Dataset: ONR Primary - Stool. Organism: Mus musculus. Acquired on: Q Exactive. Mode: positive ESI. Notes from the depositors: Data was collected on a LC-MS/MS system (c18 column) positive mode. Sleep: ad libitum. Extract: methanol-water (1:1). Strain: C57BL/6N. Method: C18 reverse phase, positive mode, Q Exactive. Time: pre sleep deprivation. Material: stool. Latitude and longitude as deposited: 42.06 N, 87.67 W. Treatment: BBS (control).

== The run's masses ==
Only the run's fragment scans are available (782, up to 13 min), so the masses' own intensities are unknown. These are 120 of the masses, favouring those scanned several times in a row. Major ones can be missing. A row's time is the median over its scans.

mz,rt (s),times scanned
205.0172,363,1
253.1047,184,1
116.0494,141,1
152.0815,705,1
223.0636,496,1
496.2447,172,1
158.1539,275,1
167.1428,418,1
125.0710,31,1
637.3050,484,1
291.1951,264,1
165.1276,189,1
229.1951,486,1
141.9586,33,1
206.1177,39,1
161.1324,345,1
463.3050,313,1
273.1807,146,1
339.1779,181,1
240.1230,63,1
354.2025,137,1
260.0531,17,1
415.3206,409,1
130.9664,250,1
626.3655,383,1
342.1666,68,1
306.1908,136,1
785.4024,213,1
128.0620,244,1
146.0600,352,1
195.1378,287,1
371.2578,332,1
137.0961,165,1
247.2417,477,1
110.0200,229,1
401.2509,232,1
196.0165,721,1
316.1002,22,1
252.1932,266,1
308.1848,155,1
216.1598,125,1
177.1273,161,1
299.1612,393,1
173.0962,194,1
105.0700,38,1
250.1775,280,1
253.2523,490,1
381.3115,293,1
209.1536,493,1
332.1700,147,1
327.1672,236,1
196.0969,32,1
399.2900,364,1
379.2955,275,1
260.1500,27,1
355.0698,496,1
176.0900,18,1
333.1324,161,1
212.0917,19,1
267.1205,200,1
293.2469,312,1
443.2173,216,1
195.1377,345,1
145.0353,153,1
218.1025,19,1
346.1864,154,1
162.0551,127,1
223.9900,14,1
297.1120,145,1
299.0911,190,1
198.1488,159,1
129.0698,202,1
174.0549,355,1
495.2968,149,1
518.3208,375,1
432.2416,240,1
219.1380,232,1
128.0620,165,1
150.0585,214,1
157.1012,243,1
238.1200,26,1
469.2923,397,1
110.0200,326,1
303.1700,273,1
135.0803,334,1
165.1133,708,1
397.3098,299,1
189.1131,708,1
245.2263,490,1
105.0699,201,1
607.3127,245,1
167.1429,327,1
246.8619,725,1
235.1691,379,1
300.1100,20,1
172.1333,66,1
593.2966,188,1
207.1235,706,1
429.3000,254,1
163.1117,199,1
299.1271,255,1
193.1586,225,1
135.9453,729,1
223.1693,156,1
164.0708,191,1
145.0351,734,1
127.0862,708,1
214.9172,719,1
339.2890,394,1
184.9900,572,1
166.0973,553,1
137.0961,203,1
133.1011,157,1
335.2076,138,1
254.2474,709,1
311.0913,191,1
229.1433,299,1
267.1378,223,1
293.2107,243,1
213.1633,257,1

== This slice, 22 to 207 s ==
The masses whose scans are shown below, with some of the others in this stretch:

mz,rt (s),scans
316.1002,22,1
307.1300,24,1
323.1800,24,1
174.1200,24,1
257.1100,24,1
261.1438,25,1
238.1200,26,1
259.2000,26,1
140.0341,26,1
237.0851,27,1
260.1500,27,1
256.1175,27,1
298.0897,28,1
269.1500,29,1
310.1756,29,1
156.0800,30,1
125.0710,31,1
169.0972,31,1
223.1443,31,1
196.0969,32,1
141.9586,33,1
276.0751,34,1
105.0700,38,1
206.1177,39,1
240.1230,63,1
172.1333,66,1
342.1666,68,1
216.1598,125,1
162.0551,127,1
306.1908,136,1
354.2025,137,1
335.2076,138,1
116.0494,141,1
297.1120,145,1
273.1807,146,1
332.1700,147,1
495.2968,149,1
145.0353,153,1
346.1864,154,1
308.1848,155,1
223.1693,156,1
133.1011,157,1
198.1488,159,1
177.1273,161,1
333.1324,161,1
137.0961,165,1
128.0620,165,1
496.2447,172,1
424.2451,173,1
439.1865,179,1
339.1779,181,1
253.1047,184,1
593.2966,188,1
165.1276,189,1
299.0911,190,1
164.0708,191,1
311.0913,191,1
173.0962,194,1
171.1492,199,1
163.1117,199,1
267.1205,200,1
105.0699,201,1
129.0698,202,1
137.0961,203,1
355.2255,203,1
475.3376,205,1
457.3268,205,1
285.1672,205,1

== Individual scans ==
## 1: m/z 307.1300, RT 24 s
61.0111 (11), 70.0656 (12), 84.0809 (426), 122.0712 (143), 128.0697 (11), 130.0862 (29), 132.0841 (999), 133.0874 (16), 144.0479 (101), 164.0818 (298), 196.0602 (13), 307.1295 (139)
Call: Fragments with one fitting formula: 122.0712 C6H8N3+, 84.0809 C5H10N+. Possible markers: 84.0809 (lysine or pipecolate immonium). Formula: undetermined. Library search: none.

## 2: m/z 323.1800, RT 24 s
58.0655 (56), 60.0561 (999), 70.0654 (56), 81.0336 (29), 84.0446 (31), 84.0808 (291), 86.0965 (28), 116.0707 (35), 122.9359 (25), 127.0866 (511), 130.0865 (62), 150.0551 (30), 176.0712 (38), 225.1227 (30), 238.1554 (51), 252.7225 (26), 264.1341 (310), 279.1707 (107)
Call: Fragments with one fitting formula: 130.0865 C6H12NO2+, 127.0866 C6H11N2O+, 84.0808 C5H10N+, 70.0654 C4H8N+, 58.0655 C3H8N+. Possible markers: 84.0808 (lysine or pipecolate immonium). Formula: undetermined. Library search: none.

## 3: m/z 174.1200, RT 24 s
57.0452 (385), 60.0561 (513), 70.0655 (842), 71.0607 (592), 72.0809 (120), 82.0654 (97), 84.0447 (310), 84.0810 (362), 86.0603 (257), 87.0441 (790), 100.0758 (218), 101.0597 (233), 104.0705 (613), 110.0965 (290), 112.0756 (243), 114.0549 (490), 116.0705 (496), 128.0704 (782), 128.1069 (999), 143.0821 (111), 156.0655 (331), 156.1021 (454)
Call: Formula: undetermined. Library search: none.

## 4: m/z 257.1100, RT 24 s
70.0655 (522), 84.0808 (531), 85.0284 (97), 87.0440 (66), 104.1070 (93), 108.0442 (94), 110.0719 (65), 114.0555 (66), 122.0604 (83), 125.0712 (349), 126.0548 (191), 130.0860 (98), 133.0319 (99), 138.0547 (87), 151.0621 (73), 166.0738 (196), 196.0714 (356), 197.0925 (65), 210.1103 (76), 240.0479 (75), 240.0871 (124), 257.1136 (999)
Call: Fragments with one fitting formula: 114.0555 C5H8NO2+, 104.1070 C5H14NO+, 87.0440 C4H7O2+, 85.0284 C4H5O2+, 84.0808 C5H10N+, 70.0655 C4H8N+. Possible markers: 104.1070 (choline), 84.0808 (lysine or pipecolate immonium), 70.0655 (proline immonium). Formula candidates: C9H18N2NaO5+, score 0.20. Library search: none.

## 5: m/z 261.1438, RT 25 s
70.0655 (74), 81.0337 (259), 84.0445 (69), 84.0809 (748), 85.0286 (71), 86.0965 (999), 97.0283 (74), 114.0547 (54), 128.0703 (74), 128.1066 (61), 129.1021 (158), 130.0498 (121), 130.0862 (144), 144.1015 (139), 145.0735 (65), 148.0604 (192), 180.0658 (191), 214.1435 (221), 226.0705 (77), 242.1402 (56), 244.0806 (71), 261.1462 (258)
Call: Likely Leu-Glu, CC(C)CC(N)C(=O)NC(CCC(=O)O)C(=O)O or a close isomer (C11H20N2O5, [M+H]+). Confidence 0.75. Class: Carboxylic acids and derivatives.
Fragment ions: 70.0655 C4H8N+; 81.0337 C5H5O+; 84.0445 C4H6NO+; 84.0809 C5H10N+; 85.0286 C4H5O2+; 86.0965 C5H12N+; 97.0283 C5H5O2+; 114.0547 C5H8NO2+; 128.0703 C6H10NO2+; 128.1066 C7H14NO+; 129.1021 C6H13N2O+; 130.0498 C5H8NO3+; 130.0862 C6H12NO2+; 144.1015 C7H14NO2+; 148.0604 C5H10NO4+; 180.0658 C9H10NO3+; 261.1462 C11H21N2O5+ precursor
Structure candidates for C11H20N2O5 [M+H]+, most likely first: Leu-Glu, CC(C)CC(N)C(=O)NC(CCC(=O)O)C(=O)O 18%; Isoleucylglutamate, CCC(C)C(N)C(=O)NC(CCC(=O)O)C(=O)O 4%; other 78%

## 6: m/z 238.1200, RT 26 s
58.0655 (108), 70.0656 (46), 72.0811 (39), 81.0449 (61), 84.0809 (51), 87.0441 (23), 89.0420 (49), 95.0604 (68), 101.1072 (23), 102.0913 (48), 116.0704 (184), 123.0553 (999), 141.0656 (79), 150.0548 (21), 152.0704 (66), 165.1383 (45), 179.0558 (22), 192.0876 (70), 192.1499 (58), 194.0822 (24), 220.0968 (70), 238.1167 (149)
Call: Fragments with one fitting formula: 141.0656 C6H9N2O2+, 123.0553 C6H7N2O+, 116.0704 C5H10NO2+, 95.0604 C5H7N2+, 84.0809 C5H10N+, 81.0449 C4H5N2+, 58.0655 C3H8N+. Formula: undetermined. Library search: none.

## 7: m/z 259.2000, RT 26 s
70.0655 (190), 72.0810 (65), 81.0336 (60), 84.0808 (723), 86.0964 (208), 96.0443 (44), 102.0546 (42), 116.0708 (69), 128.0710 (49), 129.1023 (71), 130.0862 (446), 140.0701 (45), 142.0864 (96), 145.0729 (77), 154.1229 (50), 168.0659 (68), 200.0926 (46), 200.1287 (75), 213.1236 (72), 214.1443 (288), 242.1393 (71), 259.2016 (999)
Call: Fragments with one fitting formula: 154.1229 C9H16NO+, 142.0864 C7H12NO2+, 130.0862 C6H12NO2+, 129.1023 C6H13N2O+, 116.0708 C5H10NO2+, 102.0546 C4H8NO2+, 86.0964 C5H12N+, 84.0808 C5H10N+, 72.0810 C4H10N+, 70.0655 C4H8N+. Possible markers: 86.0964 (leucine or isoleucine immonium), 84.0808 (lysine or pipecolate immonium), 70.0655 (proline immonium). Formula: undetermined. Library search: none.

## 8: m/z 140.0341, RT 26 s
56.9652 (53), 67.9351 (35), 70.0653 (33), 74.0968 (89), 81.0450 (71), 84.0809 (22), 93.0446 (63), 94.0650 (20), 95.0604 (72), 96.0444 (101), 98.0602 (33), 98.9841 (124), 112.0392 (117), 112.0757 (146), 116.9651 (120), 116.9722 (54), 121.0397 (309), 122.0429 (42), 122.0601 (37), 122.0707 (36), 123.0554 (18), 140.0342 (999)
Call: C6H6NO3+; most likely C6H5NO3 as [M+H]+. No structure assigned.

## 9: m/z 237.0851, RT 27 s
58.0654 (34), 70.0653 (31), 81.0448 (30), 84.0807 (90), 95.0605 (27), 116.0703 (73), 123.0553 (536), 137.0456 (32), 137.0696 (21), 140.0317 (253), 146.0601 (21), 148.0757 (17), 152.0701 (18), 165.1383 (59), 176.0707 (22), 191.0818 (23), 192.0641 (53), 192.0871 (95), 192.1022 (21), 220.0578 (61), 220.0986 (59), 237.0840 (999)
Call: Tentative composition C9H14N2NaO4+. Confidence 0.74.
Fragment ions: 58.0654 C3H8N+; 70.0653 C4H8N+; 81.0448 C4H5N2+; 84.0807 C5H10N+; 95.0605 C5H7N2+; 116.0703 C5H10NO2+; 123.0553 C6H7N2O+; 140.0317 C4H7NNaO3+; 192.0641 C8H11NNaO3+; 220.0578 C9H11NNaO4+; 237.0840 C9H14N2NaO4+ precursor

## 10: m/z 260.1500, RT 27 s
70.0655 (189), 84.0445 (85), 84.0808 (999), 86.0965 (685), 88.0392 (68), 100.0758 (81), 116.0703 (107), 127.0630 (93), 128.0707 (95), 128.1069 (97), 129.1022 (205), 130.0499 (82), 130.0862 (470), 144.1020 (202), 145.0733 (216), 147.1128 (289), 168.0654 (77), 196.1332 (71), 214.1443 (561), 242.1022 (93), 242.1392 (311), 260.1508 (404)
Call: Tentative composition C12H22NO5+. Confidence 0.74.
Fragment ions: 70.0655 C4H8N+; 84.0445 C4H6NO+; 84.0808 C5H10N+; 86.0965 C5H12N+; 88.0392 C3H6NO2+; 100.0758 C5H10NO+; 116.0703 C5H10NO2+; 128.0707 C6H10NO2+; 128.1069 C7H14NO+; 130.0499 C5H8NO3+; 130.0862 C6H12NO2+; 144.1020 C7H14NO2+; 196.1332 C11H18NO2+; 214.1443 C11H20NO3+; 242.1392 C12H20NO4+; 260.1508 C12H22NO5+ precursor

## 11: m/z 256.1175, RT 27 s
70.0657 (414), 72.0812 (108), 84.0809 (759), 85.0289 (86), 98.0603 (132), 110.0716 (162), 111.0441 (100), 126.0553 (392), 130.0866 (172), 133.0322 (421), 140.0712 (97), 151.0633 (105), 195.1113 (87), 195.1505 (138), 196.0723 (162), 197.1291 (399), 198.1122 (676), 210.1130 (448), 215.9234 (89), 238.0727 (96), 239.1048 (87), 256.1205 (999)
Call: Losses from the precursor: CH2O2 to 210.1130. Formula candidates: C12H18NO5+, score 0.86. Top candidate: [M+H]+ of C12H17NO5. Assuming C12H18NO5+: peaks explained: 210.1130 C11H16NO3+, 198.1122 C10H16NO3+, 140.0712 C7H10NO2+, 130.0866 C6H12NO2+, 126.0553 C6H8NO2+, 111.0441 C6H7O2+, 98.0603 C5H8NO+, 85.0289 C4H5O2+, 84.0809 C5H10N+, 72.0812 C4H10N+, 70.0657 C4H8N+. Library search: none.

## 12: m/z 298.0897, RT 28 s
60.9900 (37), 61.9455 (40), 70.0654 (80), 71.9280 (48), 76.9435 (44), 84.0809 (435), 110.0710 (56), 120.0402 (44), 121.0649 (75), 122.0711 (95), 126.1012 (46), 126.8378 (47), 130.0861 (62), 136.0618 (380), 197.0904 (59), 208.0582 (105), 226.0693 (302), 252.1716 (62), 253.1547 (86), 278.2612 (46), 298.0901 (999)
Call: C11H17NNaO7+; most likely C11H17NO7 as [M+Na]+. No structure assigned. This scan alone may not settle the call. Confidence 0.76.
Fragment ions: 70.0654 C4H8N+; 84.0809 C5H10N+; 121.0649 C8H9O+; 130.0861 C6H12NO2+; 208.0582 C8H11NNaO4+; 226.0693 C8H13NNaO5+; 298.0901 C11H17NNaO7+ precursor
Structure candidates for C11H17NO7 [M+Na]+, most likely first: CC(O)=NC1C2OCC(O2)C(O)C1OC(C)C(=O)O 30%; CC(=O)NC1C2COC(O2)C(O)C1OC(C)C(=O)O 8%; C=CC(=O)N(C(C)=O)C1C(O)OC(CO)C(O)C1O 5%; other 57%

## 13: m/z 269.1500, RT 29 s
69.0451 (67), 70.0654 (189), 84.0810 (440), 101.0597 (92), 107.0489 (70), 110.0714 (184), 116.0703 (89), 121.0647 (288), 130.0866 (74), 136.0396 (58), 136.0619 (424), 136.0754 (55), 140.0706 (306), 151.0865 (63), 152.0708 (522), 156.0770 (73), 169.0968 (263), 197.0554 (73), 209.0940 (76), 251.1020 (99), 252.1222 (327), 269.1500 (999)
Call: Tentative composition C13H21N2O4+. This scan alone may not settle the call. Confidence 0.68.
Fragment ions: 69.0451 C3H5N2+; 70.0654 C4H8N+; 84.0810 C5H10N+; 101.0597 C5H9O2+; 107.0489 C7H7O+; 116.0703 C5H10NO2+; 121.0647 C8H9O+; 130.0866 C6H12NO2+; 136.0396 C7H6NO2+; 136.0754 C8H10NO+; 140.0706 C7H10NO2+; 151.0865 C8H11N2O+; 152.0708 C8H10NO2+; 169.0968 C8H13N2O2+; 197.0554 C8H9N2O4+; 252.1222 C13H18NO4+; 269.1500 C13H21N2O4+ precursor

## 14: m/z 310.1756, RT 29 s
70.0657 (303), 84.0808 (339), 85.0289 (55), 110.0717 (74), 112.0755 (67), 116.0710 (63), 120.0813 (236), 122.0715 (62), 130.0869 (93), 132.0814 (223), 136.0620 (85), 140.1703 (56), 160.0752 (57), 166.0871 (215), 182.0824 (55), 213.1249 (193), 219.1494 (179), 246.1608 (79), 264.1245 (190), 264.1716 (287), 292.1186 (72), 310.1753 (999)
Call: C15H24N3O4+; most likely C15H23N3O4 as [M+H]+. No structure assigned. Confidence 0.78.
Fragment ions: 70.0657 C4H8N+; 84.0808 C5H10N+; 85.0289 C4H5O2+; 110.0717 C5H8N3+; 112.0755 C6H10NO+; 116.0710 C5H10NO2+; 120.0813 C8H10N+; 122.0715 C6H8N3+; 130.0869 C6H12NO2+; 132.0814 C9H10N+; 160.0752 C10H10NO+; 166.0871 C9H12NO2+; 219.1494 C13H19N2O+; 246.1608 C14H20N3O+; 264.1716 C14H22N3O2+; 310.1753 C15H24N3O4+ precursor
Structure candidates for C15H23N3O4 [M+H]+, most likely first: Pro-Pro-Pro, O=C(O)C1CCCN1C(=O)C1CCCN1C(=O)C1CCCN1 48%; other 52%

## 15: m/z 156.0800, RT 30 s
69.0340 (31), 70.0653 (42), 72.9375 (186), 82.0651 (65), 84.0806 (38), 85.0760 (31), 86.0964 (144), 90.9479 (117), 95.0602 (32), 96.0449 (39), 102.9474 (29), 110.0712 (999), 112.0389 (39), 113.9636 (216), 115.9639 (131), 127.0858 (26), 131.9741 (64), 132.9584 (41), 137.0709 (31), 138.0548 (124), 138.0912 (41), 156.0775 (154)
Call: Fragments with one fitting formula: 82.0651 C5H8N+. Formula: undetermined. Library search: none.

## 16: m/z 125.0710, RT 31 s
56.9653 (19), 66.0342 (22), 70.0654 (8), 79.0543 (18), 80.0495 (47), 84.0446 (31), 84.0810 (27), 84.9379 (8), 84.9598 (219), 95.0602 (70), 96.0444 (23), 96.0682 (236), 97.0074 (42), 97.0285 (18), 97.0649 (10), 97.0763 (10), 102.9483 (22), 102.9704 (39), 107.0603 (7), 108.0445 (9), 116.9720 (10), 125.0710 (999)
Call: C6H9N2O+; most likely C6H8N2O as [M+H]+. No structure assigned. Confidence 0.71.
Fragment ions: 66.0342 C4H4N+; 80.0495 C5H6N+; 84.0446 C4H6NO+; 95.0602 C5H7N2+; 96.0444 C5H6NO+; 97.0763 C5H9N2+; 125.0710 C6H9N2O+ precursor

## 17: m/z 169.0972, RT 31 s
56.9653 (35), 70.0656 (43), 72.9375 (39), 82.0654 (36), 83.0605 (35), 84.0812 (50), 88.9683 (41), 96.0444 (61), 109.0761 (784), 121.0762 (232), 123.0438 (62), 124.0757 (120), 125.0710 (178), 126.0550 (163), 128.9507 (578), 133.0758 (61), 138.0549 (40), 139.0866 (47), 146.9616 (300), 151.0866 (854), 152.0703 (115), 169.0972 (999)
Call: C8H13N2O2+; most likely C8H12N2O2 as [M+H]+. No structure assigned. Confidence 0.81.
Fragment ions: 70.0656 C4H8N+; 82.0654 C5H8N+; 83.0605 C4H7N2+; 84.0812 C5H10N+; 96.0444 C5H6NO+; 109.0761 C6H9N2+; 121.0762 C7H9N2+; 123.0438 C7H7O2+; 124.0757 C7H10NO+; 125.0710 C6H9N2O+; 126.0550 C6H8NO2+; 133.0758 C8H9N2+; 138.0549 C7H8NO2+; 139.0866 C7H11N2O+; 151.0866 C8H11N2O+; 152.0703 C8H10NO2+; 169.0972 C8H13N2O2+ precursor

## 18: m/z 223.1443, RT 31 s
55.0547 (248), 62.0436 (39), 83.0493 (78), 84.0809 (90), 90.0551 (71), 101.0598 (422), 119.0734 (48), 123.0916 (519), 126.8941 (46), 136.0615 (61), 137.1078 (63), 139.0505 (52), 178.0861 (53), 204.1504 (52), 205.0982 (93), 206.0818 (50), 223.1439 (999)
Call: Tentative composition C12H19N2O2+. Confidence 0.64.
Fragment ions: 55.0547 C4H7+; 83.0493 C5H7O+; 84.0809 C5H10N+; 90.0551 C3H8NO2+; 101.0598 C5H9O2+; 123.0916 C7H11N2+; 137.1078 C8H13N2+; 139.0505 C6H7N2O2+; 178.0861 C10H12NO2+; 223.1439 C12H19N2O2+ precursor

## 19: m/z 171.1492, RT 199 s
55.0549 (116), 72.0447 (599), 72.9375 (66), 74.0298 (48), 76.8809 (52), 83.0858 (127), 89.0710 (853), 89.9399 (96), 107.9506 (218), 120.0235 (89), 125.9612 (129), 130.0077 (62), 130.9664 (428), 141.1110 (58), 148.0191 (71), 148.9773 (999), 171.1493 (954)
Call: Tentative composition C9H19N2O+.

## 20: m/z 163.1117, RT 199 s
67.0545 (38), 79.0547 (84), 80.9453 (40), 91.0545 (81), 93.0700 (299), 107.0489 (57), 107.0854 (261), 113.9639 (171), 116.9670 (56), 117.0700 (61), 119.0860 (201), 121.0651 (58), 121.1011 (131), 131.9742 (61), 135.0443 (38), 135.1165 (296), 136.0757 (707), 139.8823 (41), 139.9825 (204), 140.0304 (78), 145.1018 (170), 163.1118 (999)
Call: The ion is C11H15O+. Confidence 1.00.
Fragment ions: 67.0545 C5H7+; 79.0547 C6H7+; 91.0545 C7H7+; 93.0700 C7H9+; 107.0489 C7H7O+; 107.0854 C8H11+; 117.0700 C9H9+; 119.0860 C9H11+; 121.0651 C8H9O+; 121.1011 C9H13+; 135.1165 C10H15+; 145.1018 C11H13+; 163.1118 C11H15O+ precursor

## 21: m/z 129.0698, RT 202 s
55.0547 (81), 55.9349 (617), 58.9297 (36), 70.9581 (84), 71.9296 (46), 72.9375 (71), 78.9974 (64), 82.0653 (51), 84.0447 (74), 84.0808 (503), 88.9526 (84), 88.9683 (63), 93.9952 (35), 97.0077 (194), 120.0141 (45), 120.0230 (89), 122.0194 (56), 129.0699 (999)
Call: Fragments with one fitting formula: 55.0547 C4H7+. Formula: undetermined. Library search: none.

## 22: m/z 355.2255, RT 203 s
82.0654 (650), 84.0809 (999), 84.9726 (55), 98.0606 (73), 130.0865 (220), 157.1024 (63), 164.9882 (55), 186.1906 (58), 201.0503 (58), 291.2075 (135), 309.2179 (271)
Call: Fragments with one fitting formula: 130.0865 C6H12NO2+, 98.0606 C5H8NO+, 84.0809 C5H10N+, 82.0654 C5H8N+. Possible markers: 84.0809 (lysine or pipecolate immonium). Formula: undetermined. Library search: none.

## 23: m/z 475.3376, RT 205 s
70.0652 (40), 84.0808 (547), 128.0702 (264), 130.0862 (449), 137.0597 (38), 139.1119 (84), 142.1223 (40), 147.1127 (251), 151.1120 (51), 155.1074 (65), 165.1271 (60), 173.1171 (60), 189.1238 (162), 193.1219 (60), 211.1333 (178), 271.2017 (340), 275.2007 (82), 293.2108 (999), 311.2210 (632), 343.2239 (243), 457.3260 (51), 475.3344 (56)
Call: Tentative composition C24H47N2O7+. Confidence 0.59.
Fragment ions: 70.0652 C4H8N+; 84.0808 C5H10N+; 128.0702 C6H10NO2+; 130.0862 C6H12NO2+; 139.1119 C9H15O+; 142.1223 C8H16NO+; 147.1127 C6H15N2O2+; 151.1120 C10H15O+; 155.1074 C9H15O2+; 165.1271 C11H17O+; 173.1171 C9H17O3+; 189.1238 C8H17N2O3+; 193.1219 C12H17O2+; 211.1333 C12H19O3+; 271.2017 C14H27N2O3+; 311.2210 C18H31O4+; 343.2239 C17H31N2O5+; 457.3260 C24H45N2O6+; 475.3344 C24H47N2O7+ precursor

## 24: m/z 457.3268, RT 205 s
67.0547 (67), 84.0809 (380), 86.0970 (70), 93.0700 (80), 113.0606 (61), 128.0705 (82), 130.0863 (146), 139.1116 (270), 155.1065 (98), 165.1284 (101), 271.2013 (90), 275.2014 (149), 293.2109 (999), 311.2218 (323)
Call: The ion is C24H45N2O6+. This scan alone may not settle the call. Confidence 0.90.
Fragment ions: 67.0547 C5H7+; 84.0809 C5H10N+; 86.0970 C5H12N+; 93.0700 C7H9+; 113.0606 C6H9O2+; 128.0705 C6H10NO2+; 130.0863 C6H12NO2+; 139.1116 C9H15O+; 155.1065 C9H15O2+; 271.2013 C14H27N2O3+; 293.2109 C18H29O3+; 311.2218 C18H31O4+

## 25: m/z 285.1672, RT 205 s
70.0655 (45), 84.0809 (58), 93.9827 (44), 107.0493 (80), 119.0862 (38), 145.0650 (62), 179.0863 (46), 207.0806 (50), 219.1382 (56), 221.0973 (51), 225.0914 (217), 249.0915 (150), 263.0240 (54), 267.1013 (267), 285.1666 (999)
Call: Fragments with one fitting formula: 119.0862 C9H11+, 84.0809 C5H10N+, 70.0655 C4H8N+. Possible markers: 84.0809 (lysine or pipecolate immonium), 70.0655 (proline immonium). Formula: undetermined. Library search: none.

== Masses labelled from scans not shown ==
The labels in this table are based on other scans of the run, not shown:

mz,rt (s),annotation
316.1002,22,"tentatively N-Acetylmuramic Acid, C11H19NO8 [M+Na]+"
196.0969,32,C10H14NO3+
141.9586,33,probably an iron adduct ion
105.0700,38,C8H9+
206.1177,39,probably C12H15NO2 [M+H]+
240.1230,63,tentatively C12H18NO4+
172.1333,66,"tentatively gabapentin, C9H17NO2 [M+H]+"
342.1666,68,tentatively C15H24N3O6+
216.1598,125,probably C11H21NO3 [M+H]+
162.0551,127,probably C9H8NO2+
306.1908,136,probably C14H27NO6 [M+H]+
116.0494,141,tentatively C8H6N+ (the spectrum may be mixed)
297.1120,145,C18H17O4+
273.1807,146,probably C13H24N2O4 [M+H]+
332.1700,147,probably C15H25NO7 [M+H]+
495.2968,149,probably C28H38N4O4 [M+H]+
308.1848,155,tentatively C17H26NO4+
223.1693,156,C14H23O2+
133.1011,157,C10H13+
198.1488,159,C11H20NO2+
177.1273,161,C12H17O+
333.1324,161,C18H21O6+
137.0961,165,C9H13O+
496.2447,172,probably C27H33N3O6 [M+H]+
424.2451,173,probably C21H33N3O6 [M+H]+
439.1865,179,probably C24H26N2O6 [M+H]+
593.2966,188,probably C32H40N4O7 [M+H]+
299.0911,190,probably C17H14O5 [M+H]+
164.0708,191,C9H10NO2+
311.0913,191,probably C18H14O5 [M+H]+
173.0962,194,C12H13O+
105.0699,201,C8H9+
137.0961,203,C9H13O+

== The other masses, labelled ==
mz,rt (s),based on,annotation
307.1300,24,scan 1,unknown
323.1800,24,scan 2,unknown
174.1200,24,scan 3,unknown
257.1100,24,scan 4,unknown
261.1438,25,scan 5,"likely Leu-Glu or an isomer, C11H20N2O5 [M+H]+"
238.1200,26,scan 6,unknown
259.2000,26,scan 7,unknown
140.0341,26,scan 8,probably C6H5NO3 [M+H]+
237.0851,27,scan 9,tentatively C9H14N2NaO4+
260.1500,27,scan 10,tentatively C12H22NO5+
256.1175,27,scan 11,unknown
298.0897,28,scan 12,probably C11H17NO7 [M+Na]+
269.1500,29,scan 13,tentatively C13H21N2O4+
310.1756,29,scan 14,probably C15H23N3O4 [M+H]+
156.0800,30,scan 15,unknown
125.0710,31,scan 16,probably C6H8N2O [M+H]+
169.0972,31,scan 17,probably C8H12N2O2 [M+H]+
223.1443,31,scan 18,tentatively C12H19N2O2+
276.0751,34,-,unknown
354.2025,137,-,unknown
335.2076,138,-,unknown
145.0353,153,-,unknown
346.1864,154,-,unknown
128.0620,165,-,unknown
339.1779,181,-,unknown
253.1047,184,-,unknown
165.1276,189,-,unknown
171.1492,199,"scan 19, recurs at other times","tentatively C9H19N2O+ (perhaps background, or a peak's tail)"
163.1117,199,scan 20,C11H15O+
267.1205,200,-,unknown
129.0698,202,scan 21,unknown
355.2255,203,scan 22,unknown
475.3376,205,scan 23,tentatively C24H47N2O7+
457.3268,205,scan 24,probably C24H45N2O6+
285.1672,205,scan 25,unknown